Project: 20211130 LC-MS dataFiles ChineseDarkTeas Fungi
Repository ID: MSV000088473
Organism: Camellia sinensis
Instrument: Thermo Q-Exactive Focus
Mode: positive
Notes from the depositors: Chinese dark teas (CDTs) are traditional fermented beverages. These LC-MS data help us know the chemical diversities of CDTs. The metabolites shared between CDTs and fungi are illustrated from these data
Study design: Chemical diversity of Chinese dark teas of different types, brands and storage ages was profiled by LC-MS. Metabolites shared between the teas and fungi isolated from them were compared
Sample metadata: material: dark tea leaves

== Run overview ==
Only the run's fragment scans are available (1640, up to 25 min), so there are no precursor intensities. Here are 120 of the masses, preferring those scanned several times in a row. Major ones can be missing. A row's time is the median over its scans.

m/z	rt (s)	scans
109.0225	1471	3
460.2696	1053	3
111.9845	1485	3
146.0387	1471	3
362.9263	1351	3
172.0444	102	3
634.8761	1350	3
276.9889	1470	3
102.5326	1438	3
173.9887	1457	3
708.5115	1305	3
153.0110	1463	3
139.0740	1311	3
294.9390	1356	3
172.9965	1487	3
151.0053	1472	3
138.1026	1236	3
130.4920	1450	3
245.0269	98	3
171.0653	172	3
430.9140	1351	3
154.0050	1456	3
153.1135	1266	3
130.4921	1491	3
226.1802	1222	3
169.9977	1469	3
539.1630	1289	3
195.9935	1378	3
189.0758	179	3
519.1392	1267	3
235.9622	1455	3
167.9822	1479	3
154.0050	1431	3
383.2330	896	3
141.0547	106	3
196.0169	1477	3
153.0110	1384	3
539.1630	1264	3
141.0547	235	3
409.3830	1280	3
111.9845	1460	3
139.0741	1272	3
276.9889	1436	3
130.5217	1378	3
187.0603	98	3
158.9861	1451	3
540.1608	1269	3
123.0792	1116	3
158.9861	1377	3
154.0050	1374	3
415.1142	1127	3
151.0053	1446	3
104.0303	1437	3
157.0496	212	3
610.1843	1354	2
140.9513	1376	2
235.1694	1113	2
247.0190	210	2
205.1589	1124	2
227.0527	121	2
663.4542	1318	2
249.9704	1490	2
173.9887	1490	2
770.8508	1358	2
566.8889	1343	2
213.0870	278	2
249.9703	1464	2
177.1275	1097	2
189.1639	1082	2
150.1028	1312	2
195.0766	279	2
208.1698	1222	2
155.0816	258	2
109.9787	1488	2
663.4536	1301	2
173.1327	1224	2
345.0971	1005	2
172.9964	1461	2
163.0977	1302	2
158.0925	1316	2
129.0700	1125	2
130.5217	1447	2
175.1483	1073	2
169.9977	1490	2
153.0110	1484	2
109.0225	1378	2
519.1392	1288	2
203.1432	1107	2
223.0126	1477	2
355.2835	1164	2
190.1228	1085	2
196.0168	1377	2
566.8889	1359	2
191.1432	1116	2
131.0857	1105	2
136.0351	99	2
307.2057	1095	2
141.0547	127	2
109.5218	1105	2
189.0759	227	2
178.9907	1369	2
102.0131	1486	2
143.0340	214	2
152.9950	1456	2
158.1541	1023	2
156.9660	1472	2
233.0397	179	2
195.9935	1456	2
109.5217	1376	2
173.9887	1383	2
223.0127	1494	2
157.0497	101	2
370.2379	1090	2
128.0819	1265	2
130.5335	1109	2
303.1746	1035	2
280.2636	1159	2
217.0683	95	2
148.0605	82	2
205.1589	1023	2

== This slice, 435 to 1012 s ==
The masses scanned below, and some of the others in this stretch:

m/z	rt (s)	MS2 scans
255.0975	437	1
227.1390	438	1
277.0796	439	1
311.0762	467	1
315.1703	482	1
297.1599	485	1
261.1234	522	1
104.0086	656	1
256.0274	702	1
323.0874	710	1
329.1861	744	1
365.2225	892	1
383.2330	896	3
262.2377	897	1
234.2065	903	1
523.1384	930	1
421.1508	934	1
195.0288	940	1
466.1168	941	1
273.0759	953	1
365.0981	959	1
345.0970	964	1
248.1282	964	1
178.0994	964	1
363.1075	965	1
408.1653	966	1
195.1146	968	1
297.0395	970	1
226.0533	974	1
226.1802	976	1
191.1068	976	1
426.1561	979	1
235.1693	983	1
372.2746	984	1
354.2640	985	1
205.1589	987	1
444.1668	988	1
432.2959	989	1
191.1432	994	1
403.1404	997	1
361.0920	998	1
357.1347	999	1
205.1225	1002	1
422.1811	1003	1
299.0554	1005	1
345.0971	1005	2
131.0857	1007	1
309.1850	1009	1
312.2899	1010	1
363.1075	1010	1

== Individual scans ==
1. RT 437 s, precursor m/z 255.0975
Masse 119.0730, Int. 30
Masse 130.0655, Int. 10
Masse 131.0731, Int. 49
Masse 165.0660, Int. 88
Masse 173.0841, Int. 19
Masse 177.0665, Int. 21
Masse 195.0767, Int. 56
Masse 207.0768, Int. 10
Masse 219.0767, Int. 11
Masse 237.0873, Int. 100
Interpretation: Ion formula C11H15N2O5+; adduct and structure open. Confidence 1.00.
Peaks:
- 119.0730 C8H9N+•
- 130.0655 C9H8N+
- 131.0731 C9H9N+•
- 165.0660 C8H9N2O2+ loss of C3H6O3
- 177.0665 C9H9N2O2+ loss of C2H6O3
- 195.0767 C9H11N2O3+ loss of C2H4O2
- 207.0768 C10H11N2O3+ loss of CH4O2
- 219.0767 C11H11N2O3+ loss of 2 H2O
- 237.0873 C11H13N2O4+ loss of H2O

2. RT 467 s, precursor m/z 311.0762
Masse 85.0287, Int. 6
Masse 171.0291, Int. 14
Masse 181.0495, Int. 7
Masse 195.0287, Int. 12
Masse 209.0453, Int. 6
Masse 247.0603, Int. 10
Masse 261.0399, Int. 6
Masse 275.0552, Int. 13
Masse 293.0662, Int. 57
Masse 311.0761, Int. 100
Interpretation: Ion C14H15O8+, likely [M+H]+ of C14H14O8; structure open. Confidence 0.70.
Peaks:
- 85.0287 C4H5O2+
- 171.0291 C7H7O5+
- 181.0495 C9H9O4+
- 195.0287 C9H7O5+
- 209.0453 C10H9O5+
- 247.0603 C13H11O5+ loss of CH2O2 + H2O
- 261.0399 C13H9O6+
- 275.0552 C14H11O6+ loss of 2 H2O
- 293.0662 C14H13O7+ loss of H2O
- 311.0761 precursor

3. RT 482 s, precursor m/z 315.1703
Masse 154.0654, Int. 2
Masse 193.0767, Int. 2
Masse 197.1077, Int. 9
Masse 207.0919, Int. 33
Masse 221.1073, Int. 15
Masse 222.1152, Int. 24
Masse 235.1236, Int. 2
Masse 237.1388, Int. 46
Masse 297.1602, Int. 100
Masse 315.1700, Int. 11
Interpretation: Ion C18H23N2O3+, likely [M+H]+ of C18H22N2O3; structure open. Confidence 0.82.
Peaks:
- 197.1077 C13H13N2+
- 221.1073 C15H13N2+
- 222.1152 C15H14N2+•
- 237.1388 C16H17N2+ loss of C2H6O3
- 297.1602 C18H21N2O2+ loss of H2O
- 315.1700 precursor

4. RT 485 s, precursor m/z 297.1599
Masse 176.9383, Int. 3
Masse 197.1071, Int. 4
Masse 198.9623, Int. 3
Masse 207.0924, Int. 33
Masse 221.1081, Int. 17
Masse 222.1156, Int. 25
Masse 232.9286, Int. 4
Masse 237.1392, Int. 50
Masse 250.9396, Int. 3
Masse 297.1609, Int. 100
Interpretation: Appears at about the same time as scan 3, and together they fit one molecule, C18H22N2O3, as [M+H]+ there and [M+H-H2O]+ here. So this ion is probably C18H21N2O2+.
Peaks:
- 197.1071 C13H13N2+
- 207.0924 C14H11N2+ loss of C4H10O2
- 221.1081 C15H13N2+ loss of C3H8O2
- 222.1156 C15H14N2+•
- 237.1392 C16H17N2+ loss of C2H4O2
- 297.1609 precursor

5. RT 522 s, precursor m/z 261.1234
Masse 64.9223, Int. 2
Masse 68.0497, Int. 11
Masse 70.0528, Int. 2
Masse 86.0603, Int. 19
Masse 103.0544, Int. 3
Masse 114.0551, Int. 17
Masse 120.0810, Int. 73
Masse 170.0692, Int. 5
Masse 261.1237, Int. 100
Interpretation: Likely cyclo(Phe-4-Hyp), O=C1C(Cc2ccccc2)N=C(O)C2CC(O)CN12 (C14H16N2O3, [M+H]+). Confidence 0.72. Class: Carboxylic acids and derivatives.
Peaks:
- 68.0497 C4H6N+
- 86.0603 C4H8NO+
- 114.0551 C5H8NO2+
- 120.0810 C8H10N+ phenylalanine immonium
- 261.1237 precursor
Ranked candidates for C14H16N2O3 [M+H]+:
- 0.72 cyclo(Phe-4-Hyp), O=C1C(Cc2ccccc2)N=C(O)C2CC(O)CN12
- 0.10 cyclo(-L-Phe-D-6-Hyp), O=C1C(Cc2ccccc2)N=C(O)C2(O)CCCN12
- 0.18 something else

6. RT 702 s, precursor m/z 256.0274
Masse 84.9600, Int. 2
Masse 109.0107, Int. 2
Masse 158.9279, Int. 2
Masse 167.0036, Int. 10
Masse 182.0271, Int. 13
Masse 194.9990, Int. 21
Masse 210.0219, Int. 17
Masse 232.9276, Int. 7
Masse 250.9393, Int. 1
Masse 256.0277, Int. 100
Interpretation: Tentative composition C10H10NO5S+. Confidence 0.70.
Peaks:
- 109.0107 C6H5S+
- 167.0036 C7H5NO2S+•
- 182.0271 C8H8NO2S+ loss of C2H2O3
- 194.9990 C8H5NO3S+•
- 210.0219 C9H8NO3S+ loss of CH2O2
- 256.0277 precursor

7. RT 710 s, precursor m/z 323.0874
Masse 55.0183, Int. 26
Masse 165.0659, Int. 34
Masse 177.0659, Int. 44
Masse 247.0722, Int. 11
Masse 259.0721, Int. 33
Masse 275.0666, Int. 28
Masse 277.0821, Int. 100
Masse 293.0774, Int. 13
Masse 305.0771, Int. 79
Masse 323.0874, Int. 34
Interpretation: Ion C14H15N2O7+, likely [M+H]+ of C14H14N2O7; structure open. Confidence 0.90.
Peaks:
- 55.0183 C3H3O+
- 165.0659 C8H9N2O2+
- 177.0659 C9H9N2O2+
- 247.0722 C12H11N2O4+ loss of C2H4O3
- 259.0721 C13H11N2O4+ loss of CH2O2 + H2O
- 275.0666 C13H11N2O5+ loss of CH4O2
- 277.0821 C13H13N2O5+ loss of CH2O2
- 293.0774 C13H13N2O6+ loss of CH2O
- 305.0771 C14H13N2O6+ loss of H2O
- 323.0874 precursor

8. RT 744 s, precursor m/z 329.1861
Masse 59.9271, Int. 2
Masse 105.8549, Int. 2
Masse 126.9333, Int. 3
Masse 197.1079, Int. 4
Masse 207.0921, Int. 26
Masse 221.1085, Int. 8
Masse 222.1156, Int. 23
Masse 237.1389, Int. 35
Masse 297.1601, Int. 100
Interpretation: Ion C19H25N2O3+, likely [M+H]+ of C19H24N2O3; structure open. Confidence 0.74.
Peaks:
- 197.1079 C13H13N2+
- 222.1156 C15H14N2+•
- 237.1389 C16H17N2+ loss of C3H8O3
- 297.1601 C18H21N2O2+ loss of CH4O

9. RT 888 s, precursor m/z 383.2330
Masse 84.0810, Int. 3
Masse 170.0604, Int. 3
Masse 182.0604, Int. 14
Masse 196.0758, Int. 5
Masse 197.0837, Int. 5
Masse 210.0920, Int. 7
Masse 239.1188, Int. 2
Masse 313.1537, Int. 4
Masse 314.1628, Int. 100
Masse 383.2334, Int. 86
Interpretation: Tentative composition C23H31N2O3+. Confidence 0.79.
Peaks:
- 182.0604 C12H8NO+
- 196.0758 C13H10NO+
- 210.0920 C14H12NO+
- 314.1628 C18H22N2O3+•
- 383.2334 precursor

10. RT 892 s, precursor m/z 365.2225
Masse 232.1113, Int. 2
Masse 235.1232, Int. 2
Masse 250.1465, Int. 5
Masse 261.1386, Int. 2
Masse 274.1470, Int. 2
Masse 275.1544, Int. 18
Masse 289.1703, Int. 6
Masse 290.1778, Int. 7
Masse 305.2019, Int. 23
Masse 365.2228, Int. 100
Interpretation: Ion formula C23H29N2O2+; adduct and structure open. Confidence 0.96.
Peaks:
- 235.1232 C16H15N2+
- 250.1465 C17H18N2+•
- 261.1386 C18H17N2+
- 275.1544 C19H19N2+ loss of C4H10O2
- 289.1703 C20H21N2+ loss of C3H8O2
- 290.1778 C20H22N2+•
- 305.2019 C21H25N2+ loss of C2H4O2
- 365.2228 precursor

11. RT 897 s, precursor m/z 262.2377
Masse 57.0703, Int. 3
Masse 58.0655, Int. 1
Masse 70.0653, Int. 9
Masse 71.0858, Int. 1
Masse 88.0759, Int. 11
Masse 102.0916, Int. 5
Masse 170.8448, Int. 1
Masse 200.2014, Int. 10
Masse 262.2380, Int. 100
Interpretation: Ion formula C14H32NO3+; adduct and structure open. Confidence 1.00.
Peaks:
- 57.0703 C4H9+
- 58.0655 C3H8N+
- 70.0653 C4H8N+
- 71.0858 C5H11+
- 88.0759 C4H10NO+
- 102.0916 C5H12NO+
- 200.2014 C12H26NO+ loss of C2H6O2
- 262.2380 precursor

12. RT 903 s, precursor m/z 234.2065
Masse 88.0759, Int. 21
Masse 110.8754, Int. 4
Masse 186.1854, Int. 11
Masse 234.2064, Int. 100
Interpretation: Ion formula C12H28NO3+; adduct and structure open. Confidence 1.00.
Peaks:
- 88.0759 C4H10NO+
- 186.1854 C11H24NO+ loss of CH4O2
- 234.2064 precursor

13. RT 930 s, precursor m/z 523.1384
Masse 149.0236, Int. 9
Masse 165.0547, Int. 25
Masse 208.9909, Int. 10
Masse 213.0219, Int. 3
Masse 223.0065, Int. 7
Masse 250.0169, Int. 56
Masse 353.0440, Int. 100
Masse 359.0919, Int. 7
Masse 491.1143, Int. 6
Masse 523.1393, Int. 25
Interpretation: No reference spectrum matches. Tentative formulas, best first: C17H28N2NaO15+, score 0.13.

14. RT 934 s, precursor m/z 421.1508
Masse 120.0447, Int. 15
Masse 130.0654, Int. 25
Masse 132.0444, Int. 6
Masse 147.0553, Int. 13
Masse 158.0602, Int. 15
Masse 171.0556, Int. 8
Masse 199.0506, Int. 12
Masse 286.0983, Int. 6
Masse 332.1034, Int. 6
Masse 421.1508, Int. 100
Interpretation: Ion C22H21N4O5+, likely [M+H]+ of C22H20N4O5; structure open. Confidence 0.87. Class: Carboxylic acids and derivatives.
Peaks:
- 120.0447 C7H6NO+
- 130.0654 C9H8N+
- 132.0444 C8H6NO+
- 147.0553 C8H7N2O+
- 158.0602 C10H8NO+
- 171.0556 C10H7N2O+
- 199.0506 C11H7N2O2+
- 286.0983 C18H12N3O+
- 332.1034 C19H14N3O3+ loss of C3H7NO2
- 421.1508 precursor
Ranked candidates for C22H20N4O5 [M+H]+:
- 0.41 Fumigatoside F, CC1NC2N(C1=O)c1ccccc1C2(O)CC(C(=O)O)n1cnc2ccccc2c1=O
- 0.59 something else

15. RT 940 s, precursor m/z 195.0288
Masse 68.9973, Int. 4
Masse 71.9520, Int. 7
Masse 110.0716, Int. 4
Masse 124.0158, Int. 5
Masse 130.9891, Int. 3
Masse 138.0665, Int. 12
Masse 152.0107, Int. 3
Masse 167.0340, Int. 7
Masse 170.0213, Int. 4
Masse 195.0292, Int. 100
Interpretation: Tentative composition C9H7O5+. Confidence 0.84.
Peaks:
- 68.9973 C3HO2+
- 124.0158 C6H4O3+•
- 152.0107 C7H4O4+•
- 167.0340 C8H7O4+ loss of CO
- 170.0213 C7H6O5+•
- 195.0292 precursor

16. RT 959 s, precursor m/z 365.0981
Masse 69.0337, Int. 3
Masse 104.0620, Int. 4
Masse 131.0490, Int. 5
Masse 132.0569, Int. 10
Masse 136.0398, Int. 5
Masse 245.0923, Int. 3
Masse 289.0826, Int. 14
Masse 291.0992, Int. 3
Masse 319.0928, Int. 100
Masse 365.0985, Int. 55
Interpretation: Tentative composition C16H17N2O8+. Confidence 0.70.
Peaks:
- 131.0490 C9H7O+
- 136.0398 C7H6NO2+
- 289.0826 C14H13N2O5+ loss of C2H4O3
- 319.0928 C15H15N2O6+ loss of CH2O2
- 365.0985 precursor

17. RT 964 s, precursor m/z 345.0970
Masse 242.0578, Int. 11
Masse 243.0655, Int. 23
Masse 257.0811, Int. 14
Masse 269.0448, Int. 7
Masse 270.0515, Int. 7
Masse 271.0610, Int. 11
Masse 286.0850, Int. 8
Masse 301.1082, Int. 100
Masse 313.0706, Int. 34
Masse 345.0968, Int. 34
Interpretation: C18H16O7, [M+H]+: Trypacidin or an isomer (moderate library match). C1=C(C(=O)OC)C2(Oc3cc(C)cc(OC)c3C2=O)C(OC)=CC1=O.
Peaks:
- 257.0811 C15H13O4+ loss of C3H4O3
- 271.0610 C15H11O5+ loss of C3H6O2
- 301.1082 C17H17O5+ loss of CO2
- 313.0706 C17H13O6+ loss of CH4O
- 345.0968 precursor

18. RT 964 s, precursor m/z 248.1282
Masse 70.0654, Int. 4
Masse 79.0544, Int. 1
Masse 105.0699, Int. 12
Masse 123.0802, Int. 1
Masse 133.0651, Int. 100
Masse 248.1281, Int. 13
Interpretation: Ion formula C14H18NO3+; adduct and structure open. Confidence 0.99.
Peaks:
- 70.0654 C4H8N+
- 105.0699 C8H9+
- 133.0651 C9H9O+
- 248.1281 precursor

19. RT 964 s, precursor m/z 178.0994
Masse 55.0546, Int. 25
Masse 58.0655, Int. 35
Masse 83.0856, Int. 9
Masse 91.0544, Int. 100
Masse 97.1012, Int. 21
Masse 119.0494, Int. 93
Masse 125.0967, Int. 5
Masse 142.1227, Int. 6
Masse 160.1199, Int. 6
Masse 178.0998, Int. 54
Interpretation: Tentative composition C8H17ClNO+. This spectrum alone may not be enough to confirm it. Confidence 0.66.
Peaks:
- 55.0546 C4H7+
- 58.0655 C3H8N+
- 83.0856 C6H11+ loss of C2H6ClNO
- 97.1012 C7H13+ loss of CH4ClNO
- 142.1227 C8H16NO+ loss of HCl
- 178.0998 precursor
Ranked candidates for C8H16ClNO [M+H]+:
- 0.33 8-chlorooctanamide, NC(=O)CCCCCCCCl
- 0.67 something else

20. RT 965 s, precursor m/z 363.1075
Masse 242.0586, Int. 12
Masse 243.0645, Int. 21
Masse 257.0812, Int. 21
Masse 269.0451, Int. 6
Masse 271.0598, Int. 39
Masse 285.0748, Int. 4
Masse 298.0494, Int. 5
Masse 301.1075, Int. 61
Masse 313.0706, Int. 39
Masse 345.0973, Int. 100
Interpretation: Ion C18H19O8+, likely [M+H]+ of C18H18O8; structure open. Confidence 0.97.
Peaks:
- 242.0586 C14H10O4+•
- 257.0812 C15H13O4+
- 269.0451 C15H9O5+
- 271.0598 C15H11O5+ loss of C3H8O3
- 301.1075 C17H17O5+ loss of CH2O3
- 313.0706 C17H13O6+
- 345.0973 C18H17O7+ loss of H2O

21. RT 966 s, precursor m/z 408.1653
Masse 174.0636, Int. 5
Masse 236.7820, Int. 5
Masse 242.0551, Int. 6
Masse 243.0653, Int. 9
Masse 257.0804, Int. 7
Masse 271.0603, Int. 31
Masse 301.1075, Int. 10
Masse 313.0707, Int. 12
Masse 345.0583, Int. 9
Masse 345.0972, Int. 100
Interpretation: Ion formula C20H26NO8+; adduct and structure open. Confidence 0.98.
Peaks:
- 243.0653 C14H11O4+
- 257.0804 C15H13O4+
- 301.1075 C17H17O5+
- 313.0707 C17H13O6+
- 345.0972 C18H17O7+

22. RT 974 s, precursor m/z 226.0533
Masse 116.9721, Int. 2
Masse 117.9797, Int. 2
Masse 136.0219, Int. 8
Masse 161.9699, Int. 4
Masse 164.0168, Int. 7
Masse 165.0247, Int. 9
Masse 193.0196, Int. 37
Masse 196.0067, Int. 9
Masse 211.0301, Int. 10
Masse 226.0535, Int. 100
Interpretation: Ion C10H12NO3S+, likely [M+H]+ of C10H11NO3S; structure open. Confidence 0.86. Class: Benzothiazoles.
Peaks:
- 136.0219 C7H6NS+ loss of C3H6O3
- 164.0168 C8H6NOS+ loss of C2H6O2
- 165.0247 C8H7NOS+•
- 193.0196 C9H7NO2S+•
- 196.0067 C8H6NO3S+ loss of C2H6
- 211.0301 C9H9NO3S+•
- 226.0535 precursor
Ranked candidates for C10H11NO3S [M+H]+:
- 0.09 COc1cc2nc(C)sc2c(O)c1OC (in silico)
- 0.04 COc1cc2sc(C)nc2c(O)c1OC (in silico)
- 0.87 something else

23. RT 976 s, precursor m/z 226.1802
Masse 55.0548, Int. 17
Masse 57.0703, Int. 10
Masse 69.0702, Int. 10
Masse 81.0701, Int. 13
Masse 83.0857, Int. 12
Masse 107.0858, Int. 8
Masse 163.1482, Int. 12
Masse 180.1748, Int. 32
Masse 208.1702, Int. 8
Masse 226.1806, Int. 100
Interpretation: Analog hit: FA 13:1;O2 | [M+H-H2O]+ | delta -0.9840 | +HN -O. 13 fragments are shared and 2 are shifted. That gives C13H24NO2+. Treat the relationship as a lead only.
Peaks:
- 55.0548 C4H7+
- 57.0703 C4H9+
- 69.0702 C5H9+
- 81.0701 C6H9+
- 83.0857 C6H11+
- 107.0858 C8H11+
- 163.1482 C12H19+ loss of CH5NO2
- 180.1748 C12H22N+ loss of CH2O2
- 226.1806 precursor

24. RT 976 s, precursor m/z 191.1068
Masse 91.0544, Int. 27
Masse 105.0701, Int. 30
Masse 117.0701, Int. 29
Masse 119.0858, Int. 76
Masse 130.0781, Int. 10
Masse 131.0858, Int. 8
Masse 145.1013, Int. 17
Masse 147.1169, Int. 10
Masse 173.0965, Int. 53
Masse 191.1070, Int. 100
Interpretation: Ion C12H15O2+, likely [M+H]+ of C12H14O2; structure open. Confidence 0.85.
Peaks:
- 91.0544 C7H7+
- 105.0701 C8H9+ loss of C4H6O2
- 117.0701 C9H9+ loss of C3H6O2
- 119.0858 C9H11+ loss of C3H4O2
- 130.0781 C10H10+•
- 131.0858 C10H11+ loss of C2H4O2
- 145.1013 C11H13+ loss of CH2O2
- 147.1169 C11H15+ loss of CO2
- 173.0965 C12H13O+ loss of H2O
- 191.1070 precursor

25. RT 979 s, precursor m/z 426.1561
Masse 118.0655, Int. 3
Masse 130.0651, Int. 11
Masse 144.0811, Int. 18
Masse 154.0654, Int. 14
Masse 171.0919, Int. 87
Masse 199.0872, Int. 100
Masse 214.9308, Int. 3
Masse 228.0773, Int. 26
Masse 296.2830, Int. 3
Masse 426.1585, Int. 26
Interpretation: Ion formula C24H20N5O3+; adduct and structure open. Confidence 1.00. Class: Diazanaphthalenes.
Peaks:
- 130.0651 C9H8N+
- 144.0811 C10H10N+
- 154.0654 C11H8N+
- 171.0919 C11H11N2+
- 199.0872 C12H11N2O+
- 228.0773 C12H10N3O2+
- 426.1585 precursor
Ranked candidates:
- 0.35 BRD-K35234321-001-01-9, CC1C(=O)N2c3ccccc3C3(O)CC4C(=O)NC(C)(c5nc6ccccc6c(=O)n54)N1C23 as [M+H-H2O]+
- 0.13 Fumiquinazoline, CC1NC2N(C1=O)c1ccccc1C21CC2C(=O)NC(C)(O1)c1nc3ccccc3c(=O)n12 as [M+H-H2O]+
- 0.04 O=C1NC2c3nc4ccccc4c(=O)n3C1CC21c2ccccc2N2C(=O)C3(CC3)NC21 as [M+H]+ (in silico)
- 0.48 something else

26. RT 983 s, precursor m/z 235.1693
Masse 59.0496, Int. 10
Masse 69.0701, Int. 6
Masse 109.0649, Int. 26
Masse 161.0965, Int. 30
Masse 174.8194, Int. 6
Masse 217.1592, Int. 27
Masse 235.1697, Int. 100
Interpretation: Ion formula C15H23O2+; adduct and structure open. Confidence 0.99.
Peaks:
- 59.0496 C3H7O+
- 69.0701 C5H9+
- 109.0649 C7H9O+
- 161.0965 C11H13O+ loss of C4H10O
- 217.1592 C15H21O+ loss of H2O
- 235.1697 precursor

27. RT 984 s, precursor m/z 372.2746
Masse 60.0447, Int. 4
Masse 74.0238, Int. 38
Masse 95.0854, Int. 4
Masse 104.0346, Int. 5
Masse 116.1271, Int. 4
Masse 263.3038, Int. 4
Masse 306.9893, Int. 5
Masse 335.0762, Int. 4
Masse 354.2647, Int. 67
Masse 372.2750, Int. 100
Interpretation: Ion C20H38NO5+, likely [M+H]+ of C20H37NO5; structure open. Confidence 0.87.
Peaks:
- 60.0447 C2H6NO+
- 74.0238 C2H4NO2+
- 95.0854 C7H11+
- 104.0346 C3H6NO3+
- 354.2647 C20H36NO4+ loss of H2O
- 372.2750 precursor
Ranked candidates for C20H37NO5 [M+H]+:
- 0.06 CC1NC(CC(CC=O)CCCCCCCC(O)CC(=O)O)CCC1O
- 0.05 sphingofungin B2, CCCCCCCC=CCCCCC=CC(O)C(O)C(O)C(N)C(=O)O
- 0.89 something else

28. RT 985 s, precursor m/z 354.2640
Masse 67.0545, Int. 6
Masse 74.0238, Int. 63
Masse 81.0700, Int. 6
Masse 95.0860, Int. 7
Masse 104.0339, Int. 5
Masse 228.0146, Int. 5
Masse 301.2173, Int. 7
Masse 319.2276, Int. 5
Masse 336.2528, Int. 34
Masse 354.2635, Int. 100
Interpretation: Appears at about the same time as scan 27, and together they fit one molecule, C20H37NO5, as [M+H]+ there and [M+H-H2O]+ here. So this ion is probably C20H36NO4+.
Peaks:
- 67.0545 C5H7+
- 74.0238 C2H4NO2+
- 81.0700 C6H9+
- 95.0860 C7H11+
- 104.0339 C3H6NO3+
- 301.2173 C20H29O2+ loss of 2 H2O + NH3
- 319.2276 C20H31O3+ loss of H2O + NH3
- 354.2635 precursor
Ranked candidates:
- 0.11 2-amino-5-hydroxy-3-oxoicosa-6,12-dienoic acid, CCCCCCCC=CCCCCC=CC(O)CC(=O)C(N)C(=O)O as [M+H]+
- 0.08 sphingofungin B2, CCCCCCCC=CCCCCC=CC(O)C(O)C(O)C(N)C(=O)O as [M+H-H2O]+
- 0.03 CCCCCCCCCC=CC=CC=CCC(O)C(O)C(N)C(=O)O as [M+H]+ (in silico)
- 0.78 something else

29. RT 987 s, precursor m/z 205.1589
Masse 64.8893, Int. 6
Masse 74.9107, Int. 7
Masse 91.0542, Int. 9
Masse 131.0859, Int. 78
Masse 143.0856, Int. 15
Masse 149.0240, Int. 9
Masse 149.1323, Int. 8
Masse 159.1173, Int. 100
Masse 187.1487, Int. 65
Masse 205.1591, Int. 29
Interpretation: Ion formula C14H21O+; adduct and structure open. Confidence 1.00.
Peaks:
- 91.0542 C7H7+
- 131.0859 C10H11+ loss of C4H10O
- 143.0856 C11H11+
- 149.1323 C11H17+ loss of C3H4O
- 159.1173 C12H15+ loss of C2H6O
- 187.1487 C14H19+ loss of H2O
- 205.1591 precursor

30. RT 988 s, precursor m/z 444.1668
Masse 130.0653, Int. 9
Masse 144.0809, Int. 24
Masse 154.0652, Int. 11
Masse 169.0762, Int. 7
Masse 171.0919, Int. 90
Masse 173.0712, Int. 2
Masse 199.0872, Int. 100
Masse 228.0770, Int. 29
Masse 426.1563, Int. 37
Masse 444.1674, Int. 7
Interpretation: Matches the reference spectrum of BRD-K35234321-001-01-9. Formula C24H21N5O4, ion [M+H]+, structure CC1C(=O)N2c3ccccc3C3(O)CC4C(=O)NC(C)(c5nc6ccccc6c(=O)n54)N1C23.
Peaks:
- 130.0653 C9H8N+
- 144.0809 C10H10N+
- 154.0652 C11H8N+
- 169.0762 C11H9N2+
- 171.0919 C11H11N2+
- 173.0712 C10H9N2O+
- 199.0872 C12H11N2O+
- 228.0770 C12H10N3O2+
- 426.1563 C24H20N5O3+ loss of H2O
- 444.1674 precursor

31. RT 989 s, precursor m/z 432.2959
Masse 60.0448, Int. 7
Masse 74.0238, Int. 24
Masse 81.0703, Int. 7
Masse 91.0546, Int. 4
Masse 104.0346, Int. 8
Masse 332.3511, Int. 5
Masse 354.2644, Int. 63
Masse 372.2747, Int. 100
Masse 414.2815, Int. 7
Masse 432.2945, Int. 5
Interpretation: Ion C22H42NO7+, likely [M+H]+ of C22H41NO7; structure open. Confidence 0.96.
Peaks:
- 60.0448 C2H6NO+
- 74.0238 C2H4NO2+
- 81.0703 C6H9+
- 104.0346 C3H6NO3+
- 354.2644 C20H36NO4+ loss of C2H6O3
- 372.2747 C20H38NO5+ loss of C2H4O2
- 432.2945 precursor
Ranked candidates for C22H41NO7 [M+H]+:
- 0.13 Sphingofungin C, CCCCCCC(O)CCCCCCC=CC(OC(C)=O)C(O)C(O)C(N)C(=O)O
- 0.05 4-acetyloxy-2-amino-3,5,14-trihydroxyicos-6-enoic acid, CCCCCCC(O)CCCCCCC=CC(O)C(OC(C)=O)C(O)C(N)C(=O)O
- 0.82 something else

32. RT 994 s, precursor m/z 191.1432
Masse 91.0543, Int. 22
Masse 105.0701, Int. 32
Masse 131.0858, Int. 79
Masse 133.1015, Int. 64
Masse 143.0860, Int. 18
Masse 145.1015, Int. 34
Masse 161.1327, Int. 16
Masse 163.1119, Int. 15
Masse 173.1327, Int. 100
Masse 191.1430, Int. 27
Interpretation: Ion formula C13H19O+; adduct and structure open. Confidence 1.00.
Peaks:
- 91.0543 C7H7+
- 105.0701 C8H9+ loss of C5H10O
- 131.0858 C10H11+ loss of C3H8O
- 133.1015 C10H13+ loss of C3H6O
- 143.0860 C11H11+
- 145.1015 C11H13+ loss of C2H6O
- 161.1327 C12H17+ loss of CH2O
- 163.1119 C11H15O+ loss of C2H4
- 173.1327 C13H17+ loss of H2O
- 191.1430 precursor

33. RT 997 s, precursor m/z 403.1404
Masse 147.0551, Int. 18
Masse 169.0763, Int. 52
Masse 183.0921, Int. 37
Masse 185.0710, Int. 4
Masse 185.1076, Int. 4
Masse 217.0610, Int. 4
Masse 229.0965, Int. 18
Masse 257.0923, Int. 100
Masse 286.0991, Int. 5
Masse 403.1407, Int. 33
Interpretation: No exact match. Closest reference: Tryptoquivaline Q, CC1(C)NC2N(C1=O)c1ccccc1C2(O)CC(C(=O)O)n1cnc2ccccc2c1=O ([M+H-H2O]+ 417.1557), shifted by -14.0157 (-CH2). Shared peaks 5, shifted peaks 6. Ion formula C22H19N4O4+. The scaffold is a hypothesis.
Peaks:
- 147.0551 C8H7N2O+
- 169.0763 C11H9N2+
- 183.0921 C12H11N2+
- 185.0710 C11H9N2O+
- 185.1076 C12H13N2+
- 217.0610 C11H9N2O3+
- 257.0923 C14H13N2O3+
- 403.1407 precursor

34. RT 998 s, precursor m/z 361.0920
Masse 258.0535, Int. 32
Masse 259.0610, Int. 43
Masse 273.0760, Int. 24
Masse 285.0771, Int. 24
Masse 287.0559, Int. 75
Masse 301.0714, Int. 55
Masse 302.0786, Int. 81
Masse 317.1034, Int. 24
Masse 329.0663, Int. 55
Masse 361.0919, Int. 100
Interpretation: Level 3: related to the [M+H]+ ion of Trypacidin, COC(=O)C1=CC(=O)C=C(OC)C12Oc1cc(C)cc(OC)c1C2=O, with +O (+15.9949 Da). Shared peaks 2, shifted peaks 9. So [M+H]+ of C18H16O8. The link is tentative.
Peaks:
- 258.0535 C14H10O5+•
- 259.0610 C14H11O5+
- 273.0760 C15H13O5+ loss of C3H4O3
- 285.0771 C16H13O5+ loss of C2H4O3
- 287.0559 C15H11O6+ loss of C3H6O2
- 301.0714 C16H13O6+ loss of C2H4O2
- 302.0786 C16H14O6+•
- 317.1034 C17H17O6+ loss of CO2
- 329.0663 C17H13O7+ loss of CH4O
- 361.0919 precursor

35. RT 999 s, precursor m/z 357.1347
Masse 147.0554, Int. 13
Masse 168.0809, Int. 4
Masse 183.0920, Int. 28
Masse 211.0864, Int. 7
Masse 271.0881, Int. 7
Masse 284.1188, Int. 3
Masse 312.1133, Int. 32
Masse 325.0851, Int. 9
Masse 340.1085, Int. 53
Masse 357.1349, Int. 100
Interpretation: [M+H]+ of C21H16N4O2; best candidate, uncertain: CC12NC(=O)C(Cc3c1[nH]c1ccccc31)n1c2nc2ccccc2c1=O. Confidence 0.58.
Peaks:
- 147.0554 C8H7N2O+
- 168.0809 C12H10N+
- 183.0920 C12H11N2+
- 211.0864 C13H11N2O+
- 271.0881 C18H11N2O+ loss of C3H6N2O
- 284.1188 C19H14N3+ loss of C2H3NO2
- 312.1133 C20H14N3O+ loss of CH3NO
- 325.0851 C20H11N3O2+•
- 340.1085 C21H14N3O2+ loss of NH3
- 357.1349 precursor
Ranked candidates for C21H16N4O2 [M+H]+:
- 0.58 CC12NC(=O)C(Cc3c1[nH]c1ccccc31)n1c2nc2ccccc2c1=O
- 0.42 something else

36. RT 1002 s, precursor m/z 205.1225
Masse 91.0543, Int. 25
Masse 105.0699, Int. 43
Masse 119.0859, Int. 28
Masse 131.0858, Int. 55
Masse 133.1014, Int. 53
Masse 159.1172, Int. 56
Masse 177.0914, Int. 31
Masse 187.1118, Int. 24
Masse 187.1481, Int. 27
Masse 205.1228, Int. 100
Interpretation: Ion formula C13H17O2+; adduct and structure open. Confidence 1.00.
Peaks:
- 91.0543 C7H7+
- 105.0699 C8H9+
- 119.0859 C9H11+ loss of C4H6O2
- 131.0858 C10H11+ loss of C3H6O2
- 133.1014 C10H13+ loss of C3H4O2
- 159.1172 C12H15+ loss of CH2O2
- 177.0914 C11H13O2+ loss of C2H4
- 187.1118 C13H15O+ loss of H2O
- 205.1228 precursor

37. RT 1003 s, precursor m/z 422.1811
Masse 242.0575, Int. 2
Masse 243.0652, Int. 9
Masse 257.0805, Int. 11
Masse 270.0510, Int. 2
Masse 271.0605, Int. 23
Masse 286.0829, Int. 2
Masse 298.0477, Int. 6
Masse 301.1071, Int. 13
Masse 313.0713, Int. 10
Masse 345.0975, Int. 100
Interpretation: Tentative composition C21H28NO8+. Confidence 0.72.
Peaks:
- 243.0652 C14H11O4+
- 257.0805 C15H13O4+
- 301.1071 C17H17O5+
- 345.0975 C18H17O7+

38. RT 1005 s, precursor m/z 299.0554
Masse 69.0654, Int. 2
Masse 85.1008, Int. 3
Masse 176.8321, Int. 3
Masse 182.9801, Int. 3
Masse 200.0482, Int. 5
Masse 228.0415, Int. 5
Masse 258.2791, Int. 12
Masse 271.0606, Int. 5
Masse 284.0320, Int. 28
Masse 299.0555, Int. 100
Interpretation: Ion C16H11O6+, likely [M+H]+ of C16H10O6; structure open. Confidence 0.85.
Peaks:
- 228.0415 C13H8O4+•
- 271.0606 C15H11O5+ loss of CO
- 284.0320 C15H8O6+•
- 299.0555 precursor
Ranked candidates for C16H10O6 [M+H]+:
- 0.20 3'-Methoxycoumestrol, COc1cc2c(cc1O)oc1c3ccc(O)cc3oc(=O)c21
- 0.08 Isotrifoliol, COc1cc(O)cc2oc(=O)c3c4ccc(O)cc4oc3c12
- 0.05 2,7-dihydroxy-3-methoxy-[1]benzofuro[2,3-b]chromen-11-one, COc1cc2oc3oc4c(O)cccc4c3c(=O)c2cc1O
- 0.67 something else

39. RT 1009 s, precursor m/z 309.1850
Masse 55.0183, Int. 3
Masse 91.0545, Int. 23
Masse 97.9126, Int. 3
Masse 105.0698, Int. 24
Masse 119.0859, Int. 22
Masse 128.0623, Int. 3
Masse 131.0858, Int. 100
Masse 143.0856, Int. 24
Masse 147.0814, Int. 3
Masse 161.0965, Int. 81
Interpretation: Ion C21H25O2+, likely [M+H]+ of C21H24O2; structure open. Confidence 0.70.
Peaks:
- 91.0545 C7H7+
- 105.0698 C8H9+
- 119.0859 C9H11+
- 131.0858 C10H11+
- 143.0856 C11H11+
- 161.0965 C11H13O+

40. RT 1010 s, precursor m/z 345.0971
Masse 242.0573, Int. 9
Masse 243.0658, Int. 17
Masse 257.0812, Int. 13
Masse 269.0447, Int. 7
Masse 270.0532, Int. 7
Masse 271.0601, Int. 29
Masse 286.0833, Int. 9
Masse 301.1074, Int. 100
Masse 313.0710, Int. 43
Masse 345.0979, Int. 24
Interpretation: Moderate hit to Trypacidin, COC(=O)C1=CC(=O)C=C(OC)C12Oc1cc(C)cc(OC)c1C2=O; C18H16O7 as [M+H]+. The formula is firmer than the structure.
Peaks:
- 257.0812 C15H13O4+ loss of C3H4O3
- 271.0601 C15H11O5+ loss of C3H6O2
- 301.1074 C17H17O5+ loss of CO2
- 313.0710 C17H13O6+ loss of CH4O
- 345.0979 precursor

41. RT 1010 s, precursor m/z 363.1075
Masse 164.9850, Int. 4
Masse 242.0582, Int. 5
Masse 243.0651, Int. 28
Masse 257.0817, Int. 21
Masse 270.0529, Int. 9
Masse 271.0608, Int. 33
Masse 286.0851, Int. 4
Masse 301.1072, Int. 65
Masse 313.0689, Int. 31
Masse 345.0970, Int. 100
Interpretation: Ion C18H19O8+, likely [M+H]+ of C18H18O8; structure open. Confidence 0.97.
Peaks:
- 243.0651 C14H11O4+
- 257.0817 C15H13O4+
- 271.0608 C15H11O5+ loss of C3H8O3
- 301.1072 C17H17O5+ loss of CH2O3
- 345.0970 C18H17O7+ loss of H2O

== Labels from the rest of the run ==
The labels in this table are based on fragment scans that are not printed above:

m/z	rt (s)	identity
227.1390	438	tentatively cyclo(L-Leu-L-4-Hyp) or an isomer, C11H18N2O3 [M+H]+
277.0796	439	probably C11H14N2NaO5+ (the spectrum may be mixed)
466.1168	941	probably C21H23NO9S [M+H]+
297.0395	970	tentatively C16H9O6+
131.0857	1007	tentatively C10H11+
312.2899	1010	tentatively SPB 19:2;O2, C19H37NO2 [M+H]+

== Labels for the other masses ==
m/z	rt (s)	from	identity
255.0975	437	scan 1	C11H15N2O5+
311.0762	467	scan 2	probably C14H14O8 [M+H]+
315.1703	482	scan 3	probably C18H22N2O3 [M+H]+
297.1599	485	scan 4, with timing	probably [M+H-H2O]+ of the molecule that gives 315.1703 (C18H22N2O3)
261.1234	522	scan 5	likely cyclo(Phe-4-Hyp), C14H16N2O3 [M+H]+
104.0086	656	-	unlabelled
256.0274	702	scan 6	tentatively C10H10NO5S+
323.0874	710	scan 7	probably C14H14N2O7 [M+H]+
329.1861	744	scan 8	probably C19H24N2O3 [M+H]+
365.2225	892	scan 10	C23H29N2O2+
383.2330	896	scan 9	tentatively C23H31N2O3+
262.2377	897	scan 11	C14H32NO3+
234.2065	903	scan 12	C12H28NO3+
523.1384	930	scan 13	unlabelled
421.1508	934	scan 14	probably C22H20N4O5 [M+H]+
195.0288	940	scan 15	tentatively C9H7O5+
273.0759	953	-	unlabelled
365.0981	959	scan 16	tentatively C16H17N2O8+
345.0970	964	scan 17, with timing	tentatively Trypacidin or an isomer, C18H16O7 [M+H]+, though it may just be [M+H-H2O]+ of the molecule that gives 363.1075 (C18H18O8)
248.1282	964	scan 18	C14H18NO3+
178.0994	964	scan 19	tentatively C8H17ClNO+
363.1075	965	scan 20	probably C18H18O8 [M+H]+
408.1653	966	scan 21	C20H26NO8+
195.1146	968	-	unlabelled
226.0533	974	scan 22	probably C10H11NO3S [M+H]+
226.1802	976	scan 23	C13H24NO2+
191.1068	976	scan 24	probably C12H14O2 [M+H]+
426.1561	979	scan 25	C24H20N5O3+
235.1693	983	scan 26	C15H23O2+
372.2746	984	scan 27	probably C20H37NO5 [M+H]+
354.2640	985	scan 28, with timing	probably [M+H-H2O]+ of the molecule that gives 372.2746 (C20H37NO5)
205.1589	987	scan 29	C14H21O+
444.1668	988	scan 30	putatively BRD-K35234321-001-01-9, C24H21N5O4 [M+H]+
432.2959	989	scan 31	probably C22H41NO7 [M+H]+
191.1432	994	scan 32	C13H19O+
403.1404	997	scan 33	C22H19N4O4+
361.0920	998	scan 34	probably C18H16O8 [M+H]+
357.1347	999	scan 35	tentatively CC12NC(=O)C(Cc3c1[nH]c1ccccc31)n1c2nc2ccccc2c1=O, C21H16N4O2 [M+H]+
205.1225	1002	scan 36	C13H17O2+
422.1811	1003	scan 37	tentatively C21H28NO8+
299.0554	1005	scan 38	probably C16H10O6 [M+H]+
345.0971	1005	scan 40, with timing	tentatively Trypacidin or an isomer, C18H16O7 [M+H]+, though it may just be [M+H-H2O]+ of the molecule that gives 363.1075 (C18H18O8)
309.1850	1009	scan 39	probably C21H24O2 [M+H]+
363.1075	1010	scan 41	probably C18H18O8 [M+H]+

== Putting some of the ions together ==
- At 482 s, 2 masses probably come from one molecule, C18H22N2O3: 315.1703 [M+H]+ and 297.1599 [M+H-H2O]+.
- At 984 s, 2 masses probably come from one molecule, C20H37NO5: 372.2746 [M+H]+ and 354.2640 [M+H-H2O]+.